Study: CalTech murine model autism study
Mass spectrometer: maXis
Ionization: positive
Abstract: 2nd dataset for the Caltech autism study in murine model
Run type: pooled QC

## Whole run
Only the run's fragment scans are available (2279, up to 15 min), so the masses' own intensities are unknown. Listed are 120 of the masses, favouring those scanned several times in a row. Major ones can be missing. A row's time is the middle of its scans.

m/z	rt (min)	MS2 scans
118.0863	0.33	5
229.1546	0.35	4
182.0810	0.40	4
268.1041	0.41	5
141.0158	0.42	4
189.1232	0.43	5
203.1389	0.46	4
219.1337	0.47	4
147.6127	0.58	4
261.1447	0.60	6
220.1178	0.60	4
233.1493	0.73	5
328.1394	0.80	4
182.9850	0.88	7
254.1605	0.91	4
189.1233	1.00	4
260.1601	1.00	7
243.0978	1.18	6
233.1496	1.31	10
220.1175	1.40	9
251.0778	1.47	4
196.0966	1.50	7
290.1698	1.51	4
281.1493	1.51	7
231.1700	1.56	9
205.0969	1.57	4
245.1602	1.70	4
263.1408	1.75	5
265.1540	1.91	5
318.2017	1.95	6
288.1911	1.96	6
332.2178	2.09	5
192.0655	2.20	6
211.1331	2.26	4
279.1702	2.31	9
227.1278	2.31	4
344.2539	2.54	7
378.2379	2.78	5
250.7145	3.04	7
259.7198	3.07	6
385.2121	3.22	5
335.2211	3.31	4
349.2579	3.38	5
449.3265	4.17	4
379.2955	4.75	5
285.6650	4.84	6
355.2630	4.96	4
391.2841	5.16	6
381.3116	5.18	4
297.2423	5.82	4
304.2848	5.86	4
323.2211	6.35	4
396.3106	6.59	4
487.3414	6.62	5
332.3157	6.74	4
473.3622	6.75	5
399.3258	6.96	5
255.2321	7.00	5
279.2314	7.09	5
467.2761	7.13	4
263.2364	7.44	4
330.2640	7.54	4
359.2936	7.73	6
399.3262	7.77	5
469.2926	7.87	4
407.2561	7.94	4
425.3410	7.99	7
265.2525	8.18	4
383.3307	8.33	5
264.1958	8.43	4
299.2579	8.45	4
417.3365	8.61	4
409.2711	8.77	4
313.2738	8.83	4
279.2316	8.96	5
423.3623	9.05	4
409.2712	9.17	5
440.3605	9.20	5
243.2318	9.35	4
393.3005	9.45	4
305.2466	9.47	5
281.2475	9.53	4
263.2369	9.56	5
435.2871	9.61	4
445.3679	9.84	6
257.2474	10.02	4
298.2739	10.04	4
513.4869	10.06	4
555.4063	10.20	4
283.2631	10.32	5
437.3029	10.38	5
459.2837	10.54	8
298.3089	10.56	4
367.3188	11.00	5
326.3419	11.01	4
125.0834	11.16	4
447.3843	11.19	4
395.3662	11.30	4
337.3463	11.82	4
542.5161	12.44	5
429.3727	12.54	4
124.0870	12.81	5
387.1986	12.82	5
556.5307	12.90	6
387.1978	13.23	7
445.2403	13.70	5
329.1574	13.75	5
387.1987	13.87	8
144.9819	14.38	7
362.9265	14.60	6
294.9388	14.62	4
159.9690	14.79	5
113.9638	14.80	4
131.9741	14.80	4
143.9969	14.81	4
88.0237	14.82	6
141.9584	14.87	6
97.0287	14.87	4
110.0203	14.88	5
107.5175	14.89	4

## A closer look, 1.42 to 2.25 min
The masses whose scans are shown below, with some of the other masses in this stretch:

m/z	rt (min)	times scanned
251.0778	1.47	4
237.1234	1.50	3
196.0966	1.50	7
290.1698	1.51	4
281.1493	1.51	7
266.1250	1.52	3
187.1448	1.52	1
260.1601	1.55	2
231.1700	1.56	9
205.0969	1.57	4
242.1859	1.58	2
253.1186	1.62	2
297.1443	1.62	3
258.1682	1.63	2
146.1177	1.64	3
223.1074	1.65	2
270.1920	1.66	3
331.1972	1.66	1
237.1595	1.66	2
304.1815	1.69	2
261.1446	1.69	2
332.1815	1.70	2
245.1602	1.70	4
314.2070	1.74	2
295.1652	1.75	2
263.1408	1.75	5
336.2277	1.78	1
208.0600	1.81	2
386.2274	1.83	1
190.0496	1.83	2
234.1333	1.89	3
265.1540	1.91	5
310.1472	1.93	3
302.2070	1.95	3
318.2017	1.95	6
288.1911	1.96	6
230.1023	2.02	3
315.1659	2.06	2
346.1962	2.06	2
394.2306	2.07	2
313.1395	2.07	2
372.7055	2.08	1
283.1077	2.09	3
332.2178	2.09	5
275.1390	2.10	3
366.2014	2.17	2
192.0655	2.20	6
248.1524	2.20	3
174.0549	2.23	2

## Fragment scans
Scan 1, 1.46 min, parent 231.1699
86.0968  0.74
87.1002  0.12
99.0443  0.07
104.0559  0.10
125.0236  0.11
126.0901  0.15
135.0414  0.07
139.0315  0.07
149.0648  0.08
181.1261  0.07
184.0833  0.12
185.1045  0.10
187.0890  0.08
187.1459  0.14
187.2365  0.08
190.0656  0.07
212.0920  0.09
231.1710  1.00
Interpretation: Ion C11H23N2O3+, likely [M+H]+ of C11H22N2O3; structure open.

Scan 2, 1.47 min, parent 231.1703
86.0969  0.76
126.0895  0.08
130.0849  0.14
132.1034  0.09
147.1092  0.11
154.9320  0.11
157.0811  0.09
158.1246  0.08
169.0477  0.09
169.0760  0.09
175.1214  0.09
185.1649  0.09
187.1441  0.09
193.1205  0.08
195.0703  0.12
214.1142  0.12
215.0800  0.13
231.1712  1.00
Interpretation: Ion C11H23N2O3+, likely [M+H]+ of C11H22N2O3; structure open.

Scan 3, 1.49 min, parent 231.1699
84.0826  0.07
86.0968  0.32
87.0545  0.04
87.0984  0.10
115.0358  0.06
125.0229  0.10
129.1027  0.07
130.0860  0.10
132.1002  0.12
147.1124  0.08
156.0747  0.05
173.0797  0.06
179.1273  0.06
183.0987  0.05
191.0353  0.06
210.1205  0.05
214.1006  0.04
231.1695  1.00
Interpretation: Ion C11H23N2O3+, likely [M+H]+ of C11H22N2O3; structure open.

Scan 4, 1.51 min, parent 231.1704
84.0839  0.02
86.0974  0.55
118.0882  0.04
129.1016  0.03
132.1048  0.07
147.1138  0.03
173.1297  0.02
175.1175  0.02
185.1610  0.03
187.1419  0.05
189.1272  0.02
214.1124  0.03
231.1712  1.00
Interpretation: Ion C11H23N2O3+, likely [M+H]+ of C11H22N2O3; structure open. A better scan would help confirm this. Confidence 0.93.
Peak assignments: 86.0974 C5H12N+ (C6H11NO3 lost); 129.1016 C6H13N2O+ (C5H10O2 lost); 147.1138 C6H15N2O2+ (C5H8O lost); 231.1712 C11H23N2O3+ (precursor)

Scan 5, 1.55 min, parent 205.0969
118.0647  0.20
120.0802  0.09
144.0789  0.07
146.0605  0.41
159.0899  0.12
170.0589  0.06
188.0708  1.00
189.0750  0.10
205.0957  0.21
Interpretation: [M+H]+ of C11H12N2O2, probably Tryptophan, NC(Cc1c[nH]c2ccccc12)C(=O)O. A better scan would help confirm this. Confidence 0.72.
Peak assignments: 118.0647 C8H8N+ (C3H5NO2 lost); 120.0802 C8H10N+ (C3H3NO2 lost); 146.0605 C9H8NO+ (C2H5NO lost); 188.0708 C11H10NO2+ (NH3 lost); 205.0957 C11H13N2O2+ (precursor)
Possible structures for C11H12N2O2 [M+H]+ (probability): Tryptophan, NC(Cc1c[nH]c2ccccc12)C(=O)O (0.72); something else (0.28)

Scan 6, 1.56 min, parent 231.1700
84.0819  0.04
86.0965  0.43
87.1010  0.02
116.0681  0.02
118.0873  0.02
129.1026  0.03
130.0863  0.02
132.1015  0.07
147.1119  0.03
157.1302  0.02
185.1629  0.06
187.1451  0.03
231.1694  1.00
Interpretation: Ion C11H23N2O3+, likely [M+H]+ of C11H22N2O3; structure open. A better scan would help confirm this. Confidence 0.93.
Peak assignments: 86.0965 C5H12N+ (C6H11NO3 lost); 129.1026 C6H13N2O+ (C5H10O2 lost); 130.0863 C6H12NO2+ (C5H11NO lost); 132.1015 C6H14NO2+ (C5H9NO lost); 147.1119 C6H15N2O2+ (C5H8O lost); 187.1451 C9H19N2O2+ (C2H4O lost); 231.1694 C11H23N2O3+ (precursor)

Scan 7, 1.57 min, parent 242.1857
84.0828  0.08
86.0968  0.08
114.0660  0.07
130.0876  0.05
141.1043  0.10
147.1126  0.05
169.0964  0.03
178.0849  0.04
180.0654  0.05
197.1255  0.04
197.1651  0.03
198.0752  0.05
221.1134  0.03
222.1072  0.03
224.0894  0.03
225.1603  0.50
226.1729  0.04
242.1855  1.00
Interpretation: Best ion formula, uncertain: C12H24N3O2+. Confidence 0.74.
Peak assignments: 86.0968 C5H12N+ (C7H12N2O2 lost); 114.0660 C4H8N3O+ (C8H16O lost); 147.1126 C6H15N2O2+ (C6H9N lost); 169.0964 C8H13N2O2+ (C4H11N lost); 197.1651 C11H21N2O+ (CH3NO lost); 225.1603 C12H21N2O2+ (NH3 lost); 242.1855 C12H24N3O2+ (precursor)

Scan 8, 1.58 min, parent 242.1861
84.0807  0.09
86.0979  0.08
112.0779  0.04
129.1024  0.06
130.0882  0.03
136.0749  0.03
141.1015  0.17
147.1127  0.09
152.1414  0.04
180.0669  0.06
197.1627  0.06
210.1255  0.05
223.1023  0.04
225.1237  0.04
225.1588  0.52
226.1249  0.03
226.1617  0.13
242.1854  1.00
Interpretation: Best ion formula, uncertain: C12H24N3O2+. A better scan would help confirm this. Confidence 0.82.
Peak assignments: 84.0807 C5H10N+ (C7H14N2O2 lost); 129.1024 C6H13N2O+ (C6H11NO lost); 141.1015 C7H13N2O+ (C5H11NO lost); 147.1127 C6H15N2O2+ (C6H9N lost); 225.1588 C12H21N2O2+ (NH3 lost); 242.1854 C12H24N3O2+ (precursor)

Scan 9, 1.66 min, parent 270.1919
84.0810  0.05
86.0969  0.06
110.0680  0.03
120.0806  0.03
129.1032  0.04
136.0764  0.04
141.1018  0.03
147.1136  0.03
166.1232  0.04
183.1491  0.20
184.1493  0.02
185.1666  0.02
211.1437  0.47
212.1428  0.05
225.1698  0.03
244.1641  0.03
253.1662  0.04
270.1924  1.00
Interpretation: Ion C12H24N5O2+, likely [M+H]+ of C12H23N5O2; structure open. Confidence 0.93. Class: Carboxylic acids and derivatives.
Peak assignments: 84.0810 C5H10N+ (C7H14N4O2 lost); 86.0969 C5H12N+ (C7H12N4O2 lost); 120.0806 C8H10N+ (C4H14N4O2 lost); 129.1032 C6H13N2O+ (C6H11N3O lost); 136.0764 C8H10NO+ (C4H14N4O lost); 141.1018 C7H13N2O+ (C5H11N3O lost); 147.1136 C6H15N2O2+ (C6H9N3 lost); 166.1232 C10H16NO+ (C2H8N4O lost); 183.1491 C10H19N2O+ (C2H5N3O lost); 211.1437 C11H19N2O2+ (CH5N3 lost); 253.1662 C12H21N4O2+ (NH3 lost); 270.1924 C12H24N5O2+ (precursor)
Possible structures for C12H23N5O2 [M+H]+ (probability): cyclo(L-Leu-Arg), CC(C)CC1NC(=O)C(CCCNC(=N)N)NC1=O (0.49); CCC(C)C1NC(=O)C(CCCNC(=N)N)NC1=O (in silico) (0.08); something else (0.43)

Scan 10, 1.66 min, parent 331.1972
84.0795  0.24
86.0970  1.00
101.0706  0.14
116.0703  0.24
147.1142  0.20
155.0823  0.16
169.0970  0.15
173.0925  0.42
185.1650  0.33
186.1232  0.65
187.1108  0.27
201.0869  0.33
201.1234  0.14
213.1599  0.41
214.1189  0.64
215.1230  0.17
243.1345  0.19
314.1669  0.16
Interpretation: Ion C14H27N4O5+, likely [M+H]+ of C14H26N4O5; structure open. Confidence 0.90.
Peak assignments: 86.0970 C5H12N+; 101.0706 C4H9N2O+; 116.0703 C5H10NO2+; 155.0823 C7H11N2O2+ (C7H16N2O3 lost); 169.0970 C8H13N2O2+ (C6H14N2O3 lost); 173.0925 C7H13N2O3+ (C7H14N2O2 lost); 185.1650 C10H21N2O+ (C4H6N2O4 lost); 186.1232 C8H16N3O2+ (C6H11NO3 lost); 201.0869 C8H13N2O4+ (C6H14N2O lost); 201.1234 C9H17N2O3+ (C5H10N2O2 lost); 213.1599 C11H21N2O2+ (C3H6N2O3 lost); 214.1189 C9H16N3O3+ (C5H11NO2 lost); 243.1345 C11H19N2O4+ (C3H8N2O lost)

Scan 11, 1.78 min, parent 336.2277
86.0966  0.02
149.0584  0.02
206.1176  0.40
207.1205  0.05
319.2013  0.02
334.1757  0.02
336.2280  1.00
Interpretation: Ion C18H30N3O3+, likely [M+H]+ of C18H29N3O3; structure open. Confidence 0.97.
Peak assignments: 86.0966 C5H12N+; 206.1176 C12H16NO2+ (C6H14N2O lost); 319.2013 C18H27N2O3+ (NH3 lost); 336.2280 C18H30N3O3+ (precursor)
Possible structures for C18H29N3O3 [M+H]+ (probability): CC(=O)NCCCCNCCCNC(=O)CCc1ccc(O)cc1 (in silico) (0.22); something else (0.78)

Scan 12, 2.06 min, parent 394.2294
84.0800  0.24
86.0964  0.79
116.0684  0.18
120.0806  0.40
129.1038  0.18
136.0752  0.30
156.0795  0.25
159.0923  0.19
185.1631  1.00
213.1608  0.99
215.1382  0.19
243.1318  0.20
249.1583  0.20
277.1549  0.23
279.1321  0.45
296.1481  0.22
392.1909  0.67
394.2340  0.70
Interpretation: Low-mass fragments fit 159.0923 C10H11N2+, 120.0806 C8H10N+, 86.0964 C5H12N+. Commonly read as 159.0923 (tryptophan immonium), 120.0806 (phenylalanine immonium), 86.0964 (leucine or isoleucine immonium), though other structures fit. Formula candidates: C15H32N5O7+, score 0.08. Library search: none.

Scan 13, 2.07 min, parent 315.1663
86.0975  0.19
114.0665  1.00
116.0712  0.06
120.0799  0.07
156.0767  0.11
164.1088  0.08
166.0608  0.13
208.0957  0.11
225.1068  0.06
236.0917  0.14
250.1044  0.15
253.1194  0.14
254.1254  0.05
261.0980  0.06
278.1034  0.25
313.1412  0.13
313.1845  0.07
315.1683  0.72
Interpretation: Low-mass fragments fit 156.0767 C6H10N3O2+, 116.0712 C5H10NO2+. Formula candidates: C13H23N4O5+, score 0.21. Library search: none.

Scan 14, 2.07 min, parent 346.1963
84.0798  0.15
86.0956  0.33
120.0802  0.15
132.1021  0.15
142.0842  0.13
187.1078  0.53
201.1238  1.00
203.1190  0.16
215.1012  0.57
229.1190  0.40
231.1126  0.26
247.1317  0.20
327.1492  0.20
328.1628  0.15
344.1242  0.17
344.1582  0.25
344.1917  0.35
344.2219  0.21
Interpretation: Best ion formula, uncertain: C15H28N3O6+. Confidence 0.58.
Peak assignments: 86.0956 C5H12N+; 120.0802 C8H10N+; 132.1021 C6H14NO2+; 187.1078 C8H15N2O3+ (C7H13NO3 lost); 201.1238 C9H17N2O3+ (C6H11NO3 lost); 229.1190 C10H17N2O4+ (C5H11NO2 lost); 231.1126 C13H15N2O2+; 247.1317 C13H17N3O2+•; 328.1628 C15H24N2O6+•
Possible structures for C15H27N3O6 [M+H]+ (probability): Val-Asp-Leu, CC(C)CC(NC(=O)C(CC(=O)O)NC(=O)C(N)C(C)C)C(=O)O (0.14); Leu-Asp-Val, CC(C)CC(N)C(=O)NC(CC(=O)O)C(=O)NC(C(=O)O)C(C)C (0.08); Val-Asp-Ile, CCC(C)C(NC(=O)C(CC(=O)O)NC(=O)C(N)C(C)C)C(=O)O (0.07); Ile-Asp-Val, CCC(C)C(N)C(=O)NC(CC(=O)O)C(=O)NC(C(=O)O)C(C)C (0.05); something else (0.66)

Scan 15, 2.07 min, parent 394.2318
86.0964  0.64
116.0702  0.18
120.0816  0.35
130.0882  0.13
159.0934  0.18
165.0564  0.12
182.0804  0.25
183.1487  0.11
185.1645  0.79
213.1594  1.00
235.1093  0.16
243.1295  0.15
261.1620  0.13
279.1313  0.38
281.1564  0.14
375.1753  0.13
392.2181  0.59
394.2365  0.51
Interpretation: Low-mass fragments fit 120.0816 C8H10N+, 116.0702 C5H10NO2+, 86.0964 C5H12N+. Commonly read as 120.0816 (phenylalanine immonium), 86.0964 (leucine or isoleucine immonium), though other structures fit. No confident formula. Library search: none.

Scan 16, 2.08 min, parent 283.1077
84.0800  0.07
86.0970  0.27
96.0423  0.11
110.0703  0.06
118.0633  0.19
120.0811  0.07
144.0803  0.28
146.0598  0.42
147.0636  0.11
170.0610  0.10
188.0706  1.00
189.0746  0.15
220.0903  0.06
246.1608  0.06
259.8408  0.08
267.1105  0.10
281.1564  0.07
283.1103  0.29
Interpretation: Ion C16H15N2O3+, likely [M+H]+ of C16H14N2O3; structure open. A better scan would help confirm this. Confidence 0.87.
Peak assignments: 120.0811 C8H10N+ (C8H5NO3 lost); 144.0803 C10H10N+ (C6H5NO3 lost); 146.0598 C9H8NO+ (C7H7NO2 lost); 170.0610 C11H8NO+ (C5H7NO2 lost); 188.0706 C11H10NO2+ (C5H5NO lost); 283.1103 C16H15N2O3+ (precursor)

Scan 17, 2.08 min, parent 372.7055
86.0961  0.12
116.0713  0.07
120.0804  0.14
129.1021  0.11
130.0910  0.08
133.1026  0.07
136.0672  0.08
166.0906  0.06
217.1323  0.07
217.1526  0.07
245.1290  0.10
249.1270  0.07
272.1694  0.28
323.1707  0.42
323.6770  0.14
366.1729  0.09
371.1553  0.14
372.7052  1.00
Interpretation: Low-mass fragments fit 129.1021 C6H13N2O+, 120.0804 C8H10N+, 116.0713 C5H10NO2+, 86.0961 C5H12N+. Commonly read as 120.0804 (phenylalanine immonium), 86.0961 (leucine or isoleucine immonium), though other structures fit. No confident formula. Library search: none.

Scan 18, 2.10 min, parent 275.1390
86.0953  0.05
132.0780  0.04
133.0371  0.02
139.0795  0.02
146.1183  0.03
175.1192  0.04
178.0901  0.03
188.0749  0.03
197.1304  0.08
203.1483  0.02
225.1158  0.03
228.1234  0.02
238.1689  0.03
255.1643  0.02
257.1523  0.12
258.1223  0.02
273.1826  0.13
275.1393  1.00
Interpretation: Best ion formula, uncertain: C15H19N2O3+. The call may need more than this one scan.

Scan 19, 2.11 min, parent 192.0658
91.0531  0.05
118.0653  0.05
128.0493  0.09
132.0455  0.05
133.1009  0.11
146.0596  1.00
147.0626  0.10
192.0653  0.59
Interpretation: Ion C10H10NO3+, likely [M+H]+ of C10H9NO3; structure open. A better scan would help confirm this. Confidence 0.93.
Peak assignments: 118.0653 C8H8N+ (C2H2O3 lost); 128.0493 C9H6N+ (CH2O2 + H2O lost); 146.0596 C9H8NO+ (CH2O2 lost); 192.0653 C10H10NO3+ (precursor)
Possible structures for C10H9NO3 [M+H]+ (probability): (2-oxo-2,3-dihydro-1H-indol-3-yl)acetic acid, O=C(O)CC1C(O)=Nc2ccccc21 (0.35); something else (0.65)

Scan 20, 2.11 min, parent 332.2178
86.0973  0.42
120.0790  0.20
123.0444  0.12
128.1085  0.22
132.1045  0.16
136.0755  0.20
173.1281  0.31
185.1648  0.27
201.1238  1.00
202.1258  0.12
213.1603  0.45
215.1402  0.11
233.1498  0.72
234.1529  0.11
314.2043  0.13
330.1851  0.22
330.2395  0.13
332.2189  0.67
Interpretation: Ion C15H30N3O5+, likely [M+H]+ of C15H29N3O5; structure open. A better scan would help confirm this. Confidence 0.93.
Peak assignments: 86.0973 C5H12N+; 123.0444 C7H7O2+; 136.0755 C8H10NO+; 173.1281 C8H17N2O2+ (C7H13NO3 lost); 185.1648 C10H21N2O+ (C5H9NO4 lost); 201.1238 C9H17N2O3+ (C6H13NO2 lost); 213.1603 C11H21N2O2+ (C4H9NO3 lost); 233.1498 C10H21N2O4+ (C5H9NO lost); 332.2189 C15H30N3O5+ (precursor)

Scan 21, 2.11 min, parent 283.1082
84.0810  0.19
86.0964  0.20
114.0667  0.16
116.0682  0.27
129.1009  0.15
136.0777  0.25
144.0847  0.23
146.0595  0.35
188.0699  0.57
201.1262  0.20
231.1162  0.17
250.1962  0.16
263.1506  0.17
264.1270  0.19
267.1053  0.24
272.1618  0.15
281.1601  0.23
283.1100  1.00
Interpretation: Low-mass fragments fit 86.0964 C5H12N+, 84.0810 C5H10N+. Commonly read as 86.0964 (leucine or isoleucine immonium), 84.0810 (lysine or pipecolate immonium), though other structures fit. No confident formula. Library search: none.

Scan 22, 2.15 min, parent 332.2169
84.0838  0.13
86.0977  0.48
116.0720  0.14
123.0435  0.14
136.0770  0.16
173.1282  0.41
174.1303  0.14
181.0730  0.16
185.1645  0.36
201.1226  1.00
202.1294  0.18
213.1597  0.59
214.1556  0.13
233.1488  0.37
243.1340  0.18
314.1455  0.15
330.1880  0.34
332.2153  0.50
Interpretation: Ion C15H30N3O5+, likely [M+H]+ of C15H29N3O5; structure open. A better scan would help confirm this. Confidence 0.88.
Peak assignments: 123.0435 C7H7O2+; 173.1282 C8H17N2O2+ (C7H13NO3 lost); 181.0730 C9H11NO3+•; 185.1645 C10H21N2O+ (C5H9NO4 lost); 201.1226 C9H17N2O3+ (C6H13NO2 lost); 213.1597 C11H21N2O2+ (C4H9NO3 lost); 214.1556 C10H20N3O2+ (C5H10O3 lost); 233.1488 C10H21N2O4+ (C5H9NO lost); 243.1340 C11H19N2O4+ (C4H11NO lost); 332.2153 C15H30N3O5+ (precursor)

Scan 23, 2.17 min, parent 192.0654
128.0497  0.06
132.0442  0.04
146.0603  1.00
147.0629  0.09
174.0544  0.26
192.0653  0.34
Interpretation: [M+H]+ of C10H9NO3, probably (2-oxo-2,3-dihydro-1H-indol-3-yl)acetic acid, O=C(O)CC1C(O)=Nc2ccccc21. Confidence 0.78.
Peak assignments: 128.0497 C9H6N+ (CH2O2 + H2O lost); 132.0442 C8H6NO+ (C2H4O2 lost); 146.0603 C9H8NO+ (CH2O2 lost); 174.0544 C10H8NO2+ (H2O lost); 192.0653 C10H10NO3+ (precursor)
Possible structures for C10H9NO3 [M+H]+ (probability): (2-oxo-2,3-dihydro-1H-indol-3-yl)acetic acid, O=C(O)CC1C(O)=Nc2ccccc21 (0.78); 4-hydroxy-1,2-dihydroquinoline-2-carboxylic acid, O=C(O)C1C=C(O)c2ccccc2N1 (0.03); something else (0.19)

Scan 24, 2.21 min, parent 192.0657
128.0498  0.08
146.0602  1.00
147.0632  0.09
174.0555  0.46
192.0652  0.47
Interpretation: [M+H]+ of C10H9NO3, probably (2-oxo-2,3-dihydro-1H-indol-3-yl)acetic acid, O=C(O)CC1C(O)=Nc2ccccc21. Confidence 0.78. Class: Indoles and derivatives.
Peak assignments: 128.0498 C9H6N+ (CH2O2 + H2O lost); 146.0602 C9H8NO+ (CH2O2 lost); 174.0555 C10H8NO2+ (H2O lost); 192.0652 C10H10NO3+ (precursor)
Possible structures for C10H9NO3 [M+H]+ (probability): (2-oxo-2,3-dihydro-1H-indol-3-yl)acetic acid, O=C(O)CC1C(O)=Nc2ccccc21 (0.78); 4-hydroxy-1,2-dihydroquinoline-2-carboxylic acid, O=C(O)C1C=C(O)c2ccccc2N1 (0.03); something else (0.19)

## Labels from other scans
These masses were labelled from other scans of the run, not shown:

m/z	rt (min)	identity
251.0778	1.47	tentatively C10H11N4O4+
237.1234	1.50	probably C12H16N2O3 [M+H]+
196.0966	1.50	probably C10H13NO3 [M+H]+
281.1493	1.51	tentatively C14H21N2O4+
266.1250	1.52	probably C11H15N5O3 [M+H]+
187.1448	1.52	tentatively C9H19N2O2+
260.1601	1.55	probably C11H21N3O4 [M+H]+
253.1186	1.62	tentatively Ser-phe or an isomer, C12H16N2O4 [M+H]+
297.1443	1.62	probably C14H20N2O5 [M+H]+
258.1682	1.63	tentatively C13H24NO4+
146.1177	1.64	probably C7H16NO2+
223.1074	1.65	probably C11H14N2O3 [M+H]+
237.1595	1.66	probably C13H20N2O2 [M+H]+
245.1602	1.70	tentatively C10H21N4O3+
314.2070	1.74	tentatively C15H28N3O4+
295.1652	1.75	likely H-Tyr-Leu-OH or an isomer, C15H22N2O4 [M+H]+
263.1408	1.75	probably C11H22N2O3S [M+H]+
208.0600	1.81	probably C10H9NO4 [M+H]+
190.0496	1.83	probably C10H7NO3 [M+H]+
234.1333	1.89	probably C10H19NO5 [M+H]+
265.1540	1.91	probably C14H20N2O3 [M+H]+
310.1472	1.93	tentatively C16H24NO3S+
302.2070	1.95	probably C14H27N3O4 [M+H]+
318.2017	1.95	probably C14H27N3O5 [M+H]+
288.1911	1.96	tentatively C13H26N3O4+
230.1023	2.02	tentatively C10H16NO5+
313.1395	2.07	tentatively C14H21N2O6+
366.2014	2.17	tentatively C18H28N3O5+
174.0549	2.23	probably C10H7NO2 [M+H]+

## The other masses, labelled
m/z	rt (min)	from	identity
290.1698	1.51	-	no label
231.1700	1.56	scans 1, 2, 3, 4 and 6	probably C11H22N2O3 [M+H]+
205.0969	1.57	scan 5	likely Tryptophan, C11H12N2O2 [M+H]+
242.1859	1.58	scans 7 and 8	tentatively C12H24N3O2+
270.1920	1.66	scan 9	probably C12H23N5O2 [M+H]+
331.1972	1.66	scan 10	probably C14H26N4O5 [M+H]+
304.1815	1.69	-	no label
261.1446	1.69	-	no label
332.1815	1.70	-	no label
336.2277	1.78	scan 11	probably C18H29N3O3 [M+H]+
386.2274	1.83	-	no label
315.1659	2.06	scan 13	no label
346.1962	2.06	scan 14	tentatively C15H28N3O6+
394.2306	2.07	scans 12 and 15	no label
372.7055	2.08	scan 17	no label
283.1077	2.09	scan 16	probably C16H14N2O3 [M+H]+
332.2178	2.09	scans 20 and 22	probably C15H29N3O5 [M+H]+
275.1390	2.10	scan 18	tentatively C15H19N2O3+
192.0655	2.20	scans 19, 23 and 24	likely (2-oxo-2,3-dihydro-1H-indol-3-yl)acetic acid, C10H9NO3 [M+H]+
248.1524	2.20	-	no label